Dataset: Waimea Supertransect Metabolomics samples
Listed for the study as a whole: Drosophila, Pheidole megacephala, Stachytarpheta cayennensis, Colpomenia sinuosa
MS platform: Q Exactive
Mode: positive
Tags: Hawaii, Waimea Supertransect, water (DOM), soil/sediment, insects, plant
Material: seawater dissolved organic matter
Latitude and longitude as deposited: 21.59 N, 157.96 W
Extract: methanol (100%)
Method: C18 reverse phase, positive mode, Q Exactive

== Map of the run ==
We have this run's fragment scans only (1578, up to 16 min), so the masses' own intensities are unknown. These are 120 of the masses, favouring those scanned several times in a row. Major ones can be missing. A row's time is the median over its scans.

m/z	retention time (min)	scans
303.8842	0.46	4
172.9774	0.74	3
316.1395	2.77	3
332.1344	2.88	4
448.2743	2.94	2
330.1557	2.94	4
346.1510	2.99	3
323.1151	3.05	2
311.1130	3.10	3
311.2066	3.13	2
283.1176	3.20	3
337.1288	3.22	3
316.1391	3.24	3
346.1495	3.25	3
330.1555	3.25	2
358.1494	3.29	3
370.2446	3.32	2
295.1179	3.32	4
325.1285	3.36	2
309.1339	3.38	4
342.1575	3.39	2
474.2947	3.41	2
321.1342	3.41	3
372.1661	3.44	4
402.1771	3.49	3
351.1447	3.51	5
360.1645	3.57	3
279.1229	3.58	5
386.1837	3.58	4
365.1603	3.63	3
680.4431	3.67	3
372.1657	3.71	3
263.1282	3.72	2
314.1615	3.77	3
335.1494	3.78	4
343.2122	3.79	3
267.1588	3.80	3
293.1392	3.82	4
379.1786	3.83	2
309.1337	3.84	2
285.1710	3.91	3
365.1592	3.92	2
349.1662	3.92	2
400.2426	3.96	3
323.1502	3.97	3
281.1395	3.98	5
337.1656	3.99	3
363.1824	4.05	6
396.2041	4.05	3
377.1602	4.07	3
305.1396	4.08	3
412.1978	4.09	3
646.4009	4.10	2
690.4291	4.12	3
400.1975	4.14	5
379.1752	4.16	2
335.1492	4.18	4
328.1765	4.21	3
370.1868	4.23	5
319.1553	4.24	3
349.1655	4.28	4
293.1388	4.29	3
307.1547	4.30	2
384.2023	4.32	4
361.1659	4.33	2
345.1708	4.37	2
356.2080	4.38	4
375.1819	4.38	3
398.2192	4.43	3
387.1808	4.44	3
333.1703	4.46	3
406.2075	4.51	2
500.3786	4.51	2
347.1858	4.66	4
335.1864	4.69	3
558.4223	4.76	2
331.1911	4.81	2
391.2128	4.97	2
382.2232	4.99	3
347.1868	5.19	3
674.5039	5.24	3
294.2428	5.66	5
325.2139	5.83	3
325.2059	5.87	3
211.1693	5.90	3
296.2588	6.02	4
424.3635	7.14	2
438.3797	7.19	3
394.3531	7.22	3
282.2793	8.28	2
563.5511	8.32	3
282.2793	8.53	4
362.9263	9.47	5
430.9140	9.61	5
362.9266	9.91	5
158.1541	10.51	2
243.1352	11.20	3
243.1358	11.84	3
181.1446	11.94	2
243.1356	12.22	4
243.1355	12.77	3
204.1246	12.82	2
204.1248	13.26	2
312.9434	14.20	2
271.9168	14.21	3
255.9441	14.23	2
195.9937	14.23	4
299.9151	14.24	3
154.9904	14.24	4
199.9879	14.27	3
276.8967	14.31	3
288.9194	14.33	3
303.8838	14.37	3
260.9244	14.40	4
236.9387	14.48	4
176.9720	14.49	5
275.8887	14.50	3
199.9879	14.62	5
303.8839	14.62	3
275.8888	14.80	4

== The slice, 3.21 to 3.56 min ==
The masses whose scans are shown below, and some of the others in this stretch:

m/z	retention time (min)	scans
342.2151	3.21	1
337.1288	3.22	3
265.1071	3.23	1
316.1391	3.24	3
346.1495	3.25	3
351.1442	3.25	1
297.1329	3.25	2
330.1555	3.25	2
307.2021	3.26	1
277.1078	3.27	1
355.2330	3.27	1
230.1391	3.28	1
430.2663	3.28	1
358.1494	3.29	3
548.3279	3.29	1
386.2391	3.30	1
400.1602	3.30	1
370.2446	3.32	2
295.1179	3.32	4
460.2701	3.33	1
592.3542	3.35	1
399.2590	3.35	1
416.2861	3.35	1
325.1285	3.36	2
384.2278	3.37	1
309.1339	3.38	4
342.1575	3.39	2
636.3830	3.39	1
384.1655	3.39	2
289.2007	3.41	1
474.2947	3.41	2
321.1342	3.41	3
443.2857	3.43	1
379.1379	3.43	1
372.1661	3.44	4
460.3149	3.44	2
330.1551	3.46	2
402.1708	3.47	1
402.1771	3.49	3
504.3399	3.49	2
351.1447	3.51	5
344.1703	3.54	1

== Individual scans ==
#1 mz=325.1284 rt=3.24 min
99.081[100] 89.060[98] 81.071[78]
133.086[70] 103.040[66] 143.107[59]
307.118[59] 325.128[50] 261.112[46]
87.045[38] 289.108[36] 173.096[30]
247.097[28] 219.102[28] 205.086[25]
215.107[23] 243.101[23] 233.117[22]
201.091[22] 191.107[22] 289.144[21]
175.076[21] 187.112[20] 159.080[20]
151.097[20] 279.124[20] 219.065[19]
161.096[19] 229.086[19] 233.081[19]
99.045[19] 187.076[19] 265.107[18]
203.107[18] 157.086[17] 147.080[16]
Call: C16H21O7+; most likely C16H20O7 as [M+H]+. No structure assigned.
Assigned peaks: m/z 81.071 C6H9+; m/z 87.045 C4H7O2+; m/z 89.060 C4H9O2+; m/z 99.045 C5H7O2+; m/z 99.081 C6H11O+; m/z 103.040 C4H7O3+; m/z 133.086 C6H13O3+; m/z 143.107 C8H15O2+; m/z 147.080 C10H11O+; m/z 151.097 C6H15O4+; m/z 157.086 C8H13O3+; m/z 159.080 C11H11O+; m/z 161.096 C11H13O+; m/z 173.096 C12H13O+; m/z 175.076 C11H11O2+; m/z 187.076 C12H11O2+; m/z 187.112 C13H15O+; m/z 191.107 C12H15O2+; m/z 201.091 C13H13O2+; m/z 203.107 C13H15O2+; m/z 205.086 C12H13O3+; m/z 215.107 C14H15O2+; m/z 219.065 C12H11O4+; m/z 219.102 C13H15O3+; m/z 229.086 C14H13O3+; m/z 233.081 C13H13O4+ (C3H8O3 lost); m/z 233.117 C14H17O3+ (C2H4O4 lost); m/z 243.101 C15H15O3+; m/z 247.097 C14H15O4+ (C2H6O3 lost); m/z 261.112 C15H17O4+ (CH2O2 + H2O lost); m/z 265.107 C14H17O5+ (C2H4O2 lost); m/z 279.124 C15H19O5+ (CH2O2 lost); m/z 289.108 C16H17O5+ (2 H2O lost); m/z 307.118 C16H19O6+ (H2O lost); m/z 325.128 precursor

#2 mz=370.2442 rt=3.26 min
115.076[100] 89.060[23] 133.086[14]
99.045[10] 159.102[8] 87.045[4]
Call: C16H36NO8+; most likely C16H32O8 as [M+NH4]+. No structure assigned.
Assigned peaks: m/z 87.045 C4H7O2+; m/z 89.060 C4H9O2+; m/z 99.045 C5H7O2+; m/z 115.076 C6H11O2+; m/z 133.086 C6H13O3+; m/z 159.102 C8H15O3+

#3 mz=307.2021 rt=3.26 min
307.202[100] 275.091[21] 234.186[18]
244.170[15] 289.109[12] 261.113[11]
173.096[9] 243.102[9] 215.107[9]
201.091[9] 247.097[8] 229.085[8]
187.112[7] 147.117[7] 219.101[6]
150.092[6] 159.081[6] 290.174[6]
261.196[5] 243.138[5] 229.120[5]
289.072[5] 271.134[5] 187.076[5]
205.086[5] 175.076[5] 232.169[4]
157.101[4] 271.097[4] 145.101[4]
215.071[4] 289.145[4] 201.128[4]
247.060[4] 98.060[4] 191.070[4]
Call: Mass differences fit C2H5NO2 to 232.169. By mass alone: 157.101 C12H13+, 147.117 C11H15+, 145.101 C11H13+. No confident formula. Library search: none.

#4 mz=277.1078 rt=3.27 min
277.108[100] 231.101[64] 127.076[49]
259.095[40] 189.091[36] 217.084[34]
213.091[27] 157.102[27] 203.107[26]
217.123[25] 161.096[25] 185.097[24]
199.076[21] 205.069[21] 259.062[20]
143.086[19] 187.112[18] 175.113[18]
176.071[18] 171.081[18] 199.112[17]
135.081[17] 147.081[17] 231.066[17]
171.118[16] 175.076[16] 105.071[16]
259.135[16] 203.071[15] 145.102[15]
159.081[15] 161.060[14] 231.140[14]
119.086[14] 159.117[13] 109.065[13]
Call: Ion formula C15H17O5+; adduct and structure open. Another ion of the same compound would help confirm this.
Assigned peaks: m/z 105.071 C8H9+; m/z 109.065 C7H9O+; m/z 119.086 C9H11+; m/z 127.076 C7H11O2+; m/z 135.081 C9H11O+; m/z 143.086 C11H11+; m/z 145.102 C11H13+; m/z 147.081 C10H11O+; m/z 157.102 C12H13+; m/z 159.081 C11H11O+; m/z 159.117 C12H15+; m/z 161.060 C10H9O2+; m/z 161.096 C11H13O+; m/z 171.081 C12H11O+; m/z 171.118 C13H15+; m/z 175.076 C11H11O2+; m/z 175.113 C12H15O+; m/z 185.097 C13H13O+ (C2H4O4 lost); m/z 187.112 C13H15O+ (C2H2O4 lost); m/z 189.091 C12H13O2+ (C3H4O3 lost); m/z 199.076 C13H11O2+ (C2H6O3 lost); m/z 199.112 C14H15O+ (CH2O4 lost); m/z 203.071 C12H11O3+ (C3H6O2 lost); m/z 203.107 C13H15O2+ (C2H2O3 lost); m/z 213.091 C14H13O2+ (CH2O2 + H2O lost); m/z 231.066 C13H11O4+ (C2H6O lost); m/z 231.101 C14H15O3+ (CH2O2 lost); m/z 277.108 precursor

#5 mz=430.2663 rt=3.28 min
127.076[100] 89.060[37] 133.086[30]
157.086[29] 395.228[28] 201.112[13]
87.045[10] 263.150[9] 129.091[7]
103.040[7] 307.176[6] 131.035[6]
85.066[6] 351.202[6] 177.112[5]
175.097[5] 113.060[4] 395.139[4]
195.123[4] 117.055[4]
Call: C18H40NO10+; most likely C18H36O10 as [M+NH4]+. No structure assigned. A better scan would help confirm this.
Assigned peaks: m/z 85.066 C5H9O+; m/z 87.045 C4H7O2+; m/z 89.060 C4H9O2+; m/z 103.040 C4H7O3+; m/z 113.060 C6H9O2+; m/z 117.055 C5H9O3+; m/z 127.076 C7H11O2+; m/z 129.091 C7H13O2+; m/z 131.035 C5H7O4+; m/z 133.086 C6H13O3+; m/z 157.086 C8H13O3+; m/z 175.097 C8H15O4+; m/z 177.112 C8H17O4+; m/z 195.123 C8H19O5+; m/z 201.112 C10H17O4+; m/z 351.202 C16H31O8+; m/z 395.228 C18H35O9+ (H2O + NH3 lost)

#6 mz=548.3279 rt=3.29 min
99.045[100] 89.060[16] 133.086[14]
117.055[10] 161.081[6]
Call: C23H50NO13+; most likely C23H46O13 as [M+NH4]+. No structure assigned.
Assigned peaks: m/z 89.060 C4H9O2+; m/z 99.045 C5H7O2+; m/z 117.055 C5H9O3+; m/z 133.086 C6H13O3+; m/z 161.081 C7H13O4+
Ranked candidates for C23H46O13 [M+NH4]+: O=C(O)CCOCCOCCOCCOCCOCCOCCOCCOCCOCCOCCO 13%; O=C(CCOCCOCCOCCOCCOCCOCCOCCOCCOCCO)OCCO (in silico) 8%; something else 79%

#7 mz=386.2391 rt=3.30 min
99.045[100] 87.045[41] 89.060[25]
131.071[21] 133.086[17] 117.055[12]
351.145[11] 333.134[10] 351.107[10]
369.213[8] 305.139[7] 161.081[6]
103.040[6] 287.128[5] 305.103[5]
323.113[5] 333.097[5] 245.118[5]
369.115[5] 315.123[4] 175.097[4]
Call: C16H36NO9+; most likely C16H32O9 as [M+NH4]+. No structure assigned.
Assigned peaks: m/z 87.045 C4H7O2+; m/z 89.060 C4H9O2+; m/z 99.045 C5H7O2+; m/z 103.040 C4H7O3+; m/z 117.055 C5H9O3+; m/z 131.071 C6H11O3+; m/z 133.086 C6H13O3+; m/z 161.081 C7H13O4+; m/z 175.097 C8H15O4+; m/z 369.213 C16H33O9+ (NH3 lost)
Ranked candidates for C16H32O9 [M+NH4]+: COC(=O)CCOCCOCCOCCOCCOCCOCCO 27%; something else 73%

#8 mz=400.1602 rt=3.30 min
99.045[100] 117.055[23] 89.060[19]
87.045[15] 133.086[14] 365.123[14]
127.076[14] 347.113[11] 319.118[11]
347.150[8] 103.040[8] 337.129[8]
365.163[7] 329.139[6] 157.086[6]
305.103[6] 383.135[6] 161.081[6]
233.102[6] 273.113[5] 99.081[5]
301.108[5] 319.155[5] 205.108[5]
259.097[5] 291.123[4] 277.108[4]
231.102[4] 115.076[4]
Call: C18H26NO9+; most likely C18H22O9 as [M+NH4]+. No structure assigned. A better scan would help confirm this.
Assigned peaks: m/z 87.045 C4H7O2+; m/z 89.060 C4H9O2+; m/z 99.045 C5H7O2+; m/z 99.081 C6H11O+; m/z 103.040 C4H7O3+; m/z 115.076 C6H11O2+; m/z 117.055 C5H9O3+; m/z 127.076 C7H11O2+; m/z 133.086 C6H13O3+; m/z 157.086 C8H13O3+; m/z 161.081 C7H13O4+; m/z 205.108 C9H17O5+; m/z 231.102 C14H15O3+; m/z 233.102 C10H17O6+; m/z 259.097 C15H15O4+; m/z 273.113 C16H17O4+; m/z 277.108 C15H17O5+; m/z 291.123 C16H19O5+; m/z 301.108 C17H17O5+; m/z 305.103 C16H17O6+; m/z 319.118 C17H19O6+; m/z 337.129 C17H21O7+ (CH5NO2 lost); m/z 347.113 C18H19O7+ (2 H2O + NH3 lost); m/z 365.123 C18H21O8+ (H2O + NH3 lost); m/z 383.135 C18H23O9+ (NH3 lost)

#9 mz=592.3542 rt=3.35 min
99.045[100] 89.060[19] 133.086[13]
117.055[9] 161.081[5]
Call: C25H54NO14+; most likely C25H50O14 as [M+NH4]+. No structure assigned. Likely class: Carboxylic acids and derivatives.
Assigned peaks: m/z 89.060 C4H9O2+; m/z 99.045 C5H7O2+; m/z 117.055 C5H9O3+; m/z 133.086 C6H13O3+; m/z 161.081 C7H13O4+
Ranked candidates for C25H50O14 [M+NH4]+: O=C(O)CCOCCOCCOCCOCCOCCOCCOCCOCCOCCOCCOCCO 9%; COC(=O)COCCOCCOCCOCCOCCOCCOCCOCCOCCOCCOCCO 4%; O=C(CCOCCOCCOCCOCCOCCOCCO)OCCOCCOCCOCCOCCO (in silico) 3%; something else 84%

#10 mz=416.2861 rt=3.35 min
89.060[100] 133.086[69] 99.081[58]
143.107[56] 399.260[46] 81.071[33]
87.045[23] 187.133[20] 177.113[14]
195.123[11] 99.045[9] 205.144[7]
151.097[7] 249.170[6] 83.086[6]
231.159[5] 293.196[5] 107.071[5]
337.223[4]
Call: C18H42NO9+; most likely C18H38O9 as [M+NH4]+. No structure assigned.
Assigned peaks: m/z 81.071 C6H9+; m/z 83.086 C6H11+; m/z 87.045 C4H7O2+; m/z 89.060 C4H9O2+; m/z 99.045 C5H7O2+; m/z 99.081 C6H11O+; m/z 107.071 C4H11O3+; m/z 133.086 C6H13O3+; m/z 143.107 C8H15O2+; m/z 151.097 C6H15O4+; m/z 177.113 C8H17O4+; m/z 187.133 C10H19O3+; m/z 195.123 C8H19O5+; m/z 205.144 C10H21O4+; m/z 337.223 C16H33O7+; m/z 399.260 C18H39O9+ (NH3 lost)

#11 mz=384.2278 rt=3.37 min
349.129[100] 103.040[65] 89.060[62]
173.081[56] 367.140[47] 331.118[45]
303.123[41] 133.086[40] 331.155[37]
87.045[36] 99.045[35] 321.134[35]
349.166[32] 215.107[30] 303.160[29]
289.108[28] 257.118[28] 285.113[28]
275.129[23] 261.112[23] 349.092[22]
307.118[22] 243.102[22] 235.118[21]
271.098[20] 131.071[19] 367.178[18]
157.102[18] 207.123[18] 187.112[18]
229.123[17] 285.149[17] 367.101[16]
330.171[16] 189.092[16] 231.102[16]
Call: By mass alone: 157.102 C12H13+, 103.040 C4H7O3+, 99.045 C5H7O2+, 89.060 C4H9O2+, 87.045 C4H7O2+. Possible markers: 89.060 (polyethylene glycol unit). No confident formula. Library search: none.

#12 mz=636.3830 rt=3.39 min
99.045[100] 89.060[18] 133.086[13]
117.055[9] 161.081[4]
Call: C27H58NO15+; most likely C27H54O15 as [M+NH4]+. No structure assigned. Likely class: Carboxylic acids and derivatives.
Assigned peaks: m/z 89.060 C4H9O2+; m/z 99.045 C5H7O2+; m/z 117.055 C5H9O3+; m/z 133.086 C6H13O3+; m/z 161.081 C7H13O4+

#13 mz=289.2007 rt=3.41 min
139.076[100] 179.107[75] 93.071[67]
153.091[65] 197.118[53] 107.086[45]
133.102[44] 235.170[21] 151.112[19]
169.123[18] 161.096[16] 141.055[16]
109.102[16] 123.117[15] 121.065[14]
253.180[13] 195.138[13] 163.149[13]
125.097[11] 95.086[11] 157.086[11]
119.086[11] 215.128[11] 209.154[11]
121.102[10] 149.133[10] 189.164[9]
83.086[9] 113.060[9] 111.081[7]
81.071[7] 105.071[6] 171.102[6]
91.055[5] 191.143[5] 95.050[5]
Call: Ion formula C15H29O5+; adduct and structure open.
Assigned peaks: m/z 81.071 C6H9+; m/z 83.086 C6H11+; m/z 91.055 C7H7+; m/z 93.071 C7H9+; m/z 95.050 C6H7O+; m/z 95.086 C7H11+; m/z 105.071 C8H9+; m/z 107.086 C8H11+; m/z 109.102 C8H13+; m/z 111.081 C7H11O+; m/z 113.060 C6H9O2+; m/z 119.086 C9H11+; m/z 121.065 C8H9O+; m/z 121.102 C9H13+; m/z 123.117 C9H15+; m/z 125.097 C8H13O+; m/z 133.102 C10H13+; m/z 139.076 C8H11O2+; m/z 141.055 C7H9O3+; m/z 149.133 C11H17+; m/z 151.112 C10H15O+; m/z 153.091 C9H13O2+; m/z 157.086 C8H13O3+; m/z 163.149 C12H19+; m/z 169.123 C10H17O2+; m/z 171.102 C9H15O3+; m/z 189.164 C14H21+; m/z 191.143 C13H19O+; m/z 195.138 C12H19O2+; m/z 209.154 C13H21O2+; m/z 215.128 C11H19O4+ (C4H10O lost); m/z 235.170 C15H23O2+ (3 H2O lost); m/z 253.180 C15H25O3+ (2 H2O lost)

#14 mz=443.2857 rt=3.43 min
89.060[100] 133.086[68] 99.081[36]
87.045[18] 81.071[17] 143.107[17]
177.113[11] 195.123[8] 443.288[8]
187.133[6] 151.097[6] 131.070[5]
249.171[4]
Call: C20H43O10+; most likely C20H42O10 as [M+H]+. No structure assigned. Likely class: Organooxygen compounds.
Assigned peaks: m/z 81.071 C6H9+; m/z 87.045 C4H7O2+; m/z 89.060 C4H9O2+; m/z 99.081 C6H11O+; m/z 131.070 C6H11O3+; m/z 133.086 C6H13O3+; m/z 143.107 C8H15O2+; m/z 151.097 C6H15O4+; m/z 177.113 C8H17O4+; m/z 187.133 C10H19O3+; m/z 195.123 C8H19O5+; m/z 249.171 C12H25O5+; m/z 443.288 precursor
Ranked candidates for C20H42O10 [M+H]+: CCC(CO)(COCCOCCOCCO)COCCOCCOCCOCCO (in silico) 8%; CCC(COCCOCCO)(COCCOCCO)COCCOCCOCCO 7%; CCC(O)COCCOCCOCCOCCOCCOCCOCCOCCO 4%; OCCOCCOCCOCCOCCCCC(O)COCCOCCOCCO (in silico) 3%; something else 78%

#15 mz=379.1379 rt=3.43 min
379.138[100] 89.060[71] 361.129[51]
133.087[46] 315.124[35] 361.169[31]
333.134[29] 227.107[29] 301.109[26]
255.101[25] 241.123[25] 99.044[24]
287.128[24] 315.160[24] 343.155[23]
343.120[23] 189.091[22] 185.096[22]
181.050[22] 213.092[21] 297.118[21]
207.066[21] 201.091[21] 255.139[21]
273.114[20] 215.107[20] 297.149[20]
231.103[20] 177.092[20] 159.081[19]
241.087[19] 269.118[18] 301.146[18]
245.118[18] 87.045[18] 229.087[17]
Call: Ion formula C19H23O8+; adduct and structure open.
Assigned peaks: m/z 87.045 C4H7O2+; m/z 89.060 C4H9O2+; m/z 99.044 C5H7O2+; m/z 133.087 C6H13O3+; m/z 159.081 C11H11O+; m/z 177.092 C11H13O2+; m/z 181.050 C9H9O4+; m/z 185.096 C13H13O+; m/z 189.091 C12H13O2+; m/z 201.091 C13H13O2+; m/z 207.066 C11H11O4+; m/z 213.092 C14H13O2+; m/z 215.107 C14H15O2+; m/z 227.107 C15H15O2+; m/z 229.087 C14H13O3+; m/z 231.103 C14H15O3+; m/z 241.087 C15H13O3+; m/z 241.123 C16H17O2+; m/z 245.118 C15H17O3+; m/z 255.139 C17H19O2+; m/z 269.118 C17H17O3+; m/z 273.114 C16H17O4+; m/z 287.128 C17H19O4+ (C2H4O4 lost); m/z 301.109 C17H17O5+ (C2H6O3 lost); m/z 301.146 C18H21O4+ (CH2O4 lost); m/z 315.124 C18H19O5+ (CH2O2 + H2O lost); m/z 333.134 C18H21O6+ (CH2O2 lost); m/z 343.120 C19H19O6+ (2 H2O lost); m/z 361.129 C19H21O7+ (H2O lost); m/z 379.138 precursor

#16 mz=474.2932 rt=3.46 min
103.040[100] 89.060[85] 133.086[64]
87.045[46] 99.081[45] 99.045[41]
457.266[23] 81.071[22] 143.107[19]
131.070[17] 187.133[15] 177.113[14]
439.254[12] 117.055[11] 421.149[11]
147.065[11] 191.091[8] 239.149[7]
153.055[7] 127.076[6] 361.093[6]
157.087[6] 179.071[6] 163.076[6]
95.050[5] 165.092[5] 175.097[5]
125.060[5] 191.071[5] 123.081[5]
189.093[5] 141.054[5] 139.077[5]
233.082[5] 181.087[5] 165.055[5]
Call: C20H44NO11+; most likely C20H40O11 as [M+NH4]+. No structure assigned.
Assigned peaks: m/z 81.071 C6H9+; m/z 87.045 C4H7O2+; m/z 89.060 C4H9O2+; m/z 95.050 C6H7O+; m/z 99.045 C5H7O2+; m/z 99.081 C6H11O+; m/z 103.040 C4H7O3+; m/z 117.055 C5H9O3+; m/z 123.081 C8H11O+; m/z 125.060 C7H9O2+; m/z 127.076 C7H11O2+; m/z 131.070 C6H11O3+; m/z 133.086 C6H13O3+; m/z 139.077 C8H11O2+; m/z 141.054 C7H9O3+; m/z 143.107 C8H15O2+; m/z 147.065 C6H11O4+; m/z 153.055 C8H9O3+; m/z 157.087 C8H13O3+; m/z 163.076 C10H11O2+; m/z 165.055 C9H9O3+; m/z 165.092 C10H13O2+; m/z 175.097 C8H15O4+; m/z 177.113 C8H17O4+; m/z 179.071 C10H11O3+; m/z 181.087 C10H13O3+; m/z 187.133 C10H19O3+; m/z 189.093 C12H13O2+; m/z 191.071 C11H11O3+; m/z 191.091 C8H15O5+; m/z 233.082 C13H13O4+; m/z 239.149 C10H23O6+; m/z 439.254 C20H39O10+ (H2O + NH3 lost); m/z 457.266 C20H41O11+ (NH3 lost)

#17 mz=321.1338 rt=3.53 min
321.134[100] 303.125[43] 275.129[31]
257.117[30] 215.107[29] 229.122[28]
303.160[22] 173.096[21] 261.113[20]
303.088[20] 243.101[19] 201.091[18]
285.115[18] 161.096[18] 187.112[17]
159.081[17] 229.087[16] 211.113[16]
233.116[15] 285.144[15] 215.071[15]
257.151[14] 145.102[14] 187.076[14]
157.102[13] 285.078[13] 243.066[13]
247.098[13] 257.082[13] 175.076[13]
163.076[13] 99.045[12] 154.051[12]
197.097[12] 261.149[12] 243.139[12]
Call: Ion formula C17H21O6+; adduct and structure open.
Assigned peaks: m/z 99.045 C5H7O2+; m/z 145.102 C11H13+; m/z 157.102 C12H13+; m/z 159.081 C11H11O+; m/z 161.096 C11H13O+; m/z 163.076 C10H11O2+; m/z 173.096 C12H13O+; m/z 175.076 C11H11O2+; m/z 187.076 C12H11O2+; m/z 187.112 C13H15O+; m/z 197.097 C14H13O+; m/z 201.091 C13H13O2+; m/z 211.113 C15H15O+; m/z 215.071 C13H11O3+; m/z 215.107 C14H15O2+; m/z 229.087 C14H13O3+ (C3H8O3 lost); m/z 229.122 C15H17O2+ (C2H4O4 lost); m/z 243.066 C14H11O4+; m/z 243.139 C16H19O2+ (CH2O4 lost); m/z 247.098 C14H15O4+ (C3H6O2 lost); m/z 257.082 C15H13O4+; m/z 257.117 C16H17O3+ (CH2O2 + H2O lost); m/z 261.113 C15H17O4+ (C2H4O2 lost); m/z 275.129 C16H19O4+ (CH2O2 lost); m/z 285.115 C17H17O4+ (2 H2O lost); m/z 303.125 C17H19O5+ (H2O lost); m/z 321.134 precursor

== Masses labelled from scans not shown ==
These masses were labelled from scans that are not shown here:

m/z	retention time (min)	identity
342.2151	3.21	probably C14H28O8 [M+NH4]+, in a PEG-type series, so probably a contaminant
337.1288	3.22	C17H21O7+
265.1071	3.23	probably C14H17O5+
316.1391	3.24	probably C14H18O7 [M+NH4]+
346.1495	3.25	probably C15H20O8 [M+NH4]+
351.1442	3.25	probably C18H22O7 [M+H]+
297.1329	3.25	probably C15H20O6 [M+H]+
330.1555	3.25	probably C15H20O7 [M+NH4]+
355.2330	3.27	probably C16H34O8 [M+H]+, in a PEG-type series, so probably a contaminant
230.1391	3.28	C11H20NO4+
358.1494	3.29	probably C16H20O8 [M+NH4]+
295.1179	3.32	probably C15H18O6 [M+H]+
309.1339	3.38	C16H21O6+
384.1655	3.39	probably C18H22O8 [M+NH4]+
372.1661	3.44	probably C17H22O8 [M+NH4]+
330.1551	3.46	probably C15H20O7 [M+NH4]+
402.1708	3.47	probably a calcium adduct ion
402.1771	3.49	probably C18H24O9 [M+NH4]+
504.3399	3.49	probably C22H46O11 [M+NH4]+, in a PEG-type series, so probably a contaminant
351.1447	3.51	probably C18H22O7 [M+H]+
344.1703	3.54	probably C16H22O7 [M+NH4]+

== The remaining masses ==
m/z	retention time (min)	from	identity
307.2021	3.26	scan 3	unlabelled
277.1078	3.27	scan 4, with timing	probably [M+H-H2O]+ of the molecule that gives 295.1179 (C15H18O6)
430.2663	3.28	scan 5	probably C18H36O10 [M+NH4]+, in a PEG-type series, so probably a contaminant
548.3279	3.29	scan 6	probably C23H46O13 [M+NH4]+, in a PEG-type series, so probably a contaminant
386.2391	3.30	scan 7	probably C16H32O9 [M+NH4]+, in a PEG-type series, so probably a contaminant
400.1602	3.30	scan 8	probably C18H22O9 [M+NH4]+
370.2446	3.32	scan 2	probably C16H32O8 [M+NH4]+
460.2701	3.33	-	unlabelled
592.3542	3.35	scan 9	probably C25H50O14 [M+NH4]+, in a PEG-type series, so probably a contaminant
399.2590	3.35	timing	probably [M+H]+ of the molecule that gives 416.2861 (C18H38O9), in a PEG-type series, so probably a contaminant
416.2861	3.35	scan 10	probably C18H38O9 [M+NH4]+, in a PEG-type series, so probably a contaminant
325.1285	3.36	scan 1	probably C16H20O7 [M+H]+
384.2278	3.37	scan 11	unlabelled
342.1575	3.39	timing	probably [M+NH4]+ of the molecule that gives 325.1285 (C16H20O7)
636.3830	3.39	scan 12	probably C27H54O15 [M+NH4]+, in a PEG-type series, so probably a contaminant
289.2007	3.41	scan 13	C15H29O5+
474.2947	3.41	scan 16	probably C20H40O11 [M+NH4]+, in a PEG-type series, so probably a contaminant
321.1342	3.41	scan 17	C17H21O6+
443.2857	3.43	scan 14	probably C20H42O10 [M+H]+, in a PEG-type series, so probably a contaminant
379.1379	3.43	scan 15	C19H23O8+
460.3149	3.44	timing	probably [M+NH4]+ of the molecule that gives 443.2857 (C20H42O10), in a PEG-type series, so probably a contaminant

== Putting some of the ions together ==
- At 3.32 min, 2 masses probably come from one molecule, C15H18O6: 295.1179 [M+H]+ and 277.1078 [M+H-H2O]+.
- At 3.35 min, 2 masses probably come from one molecule, C18H38O9, in a PEG-type series, so probably a contaminant: 416.2861 [M+NH4]+ and 399.2590 [M+H]+.
- At 3.36 min, 2 masses probably come from one molecule, C16H20O7: 325.1285 [M+H]+ and 342.1575 [M+NH4]+.
- At 3.43 min, 2 masses probably come from one molecule, C20H42O10, in a PEG-type series, so probably a contaminant: 443.2857 [M+H]+ and 460.3149 [M+NH4]+.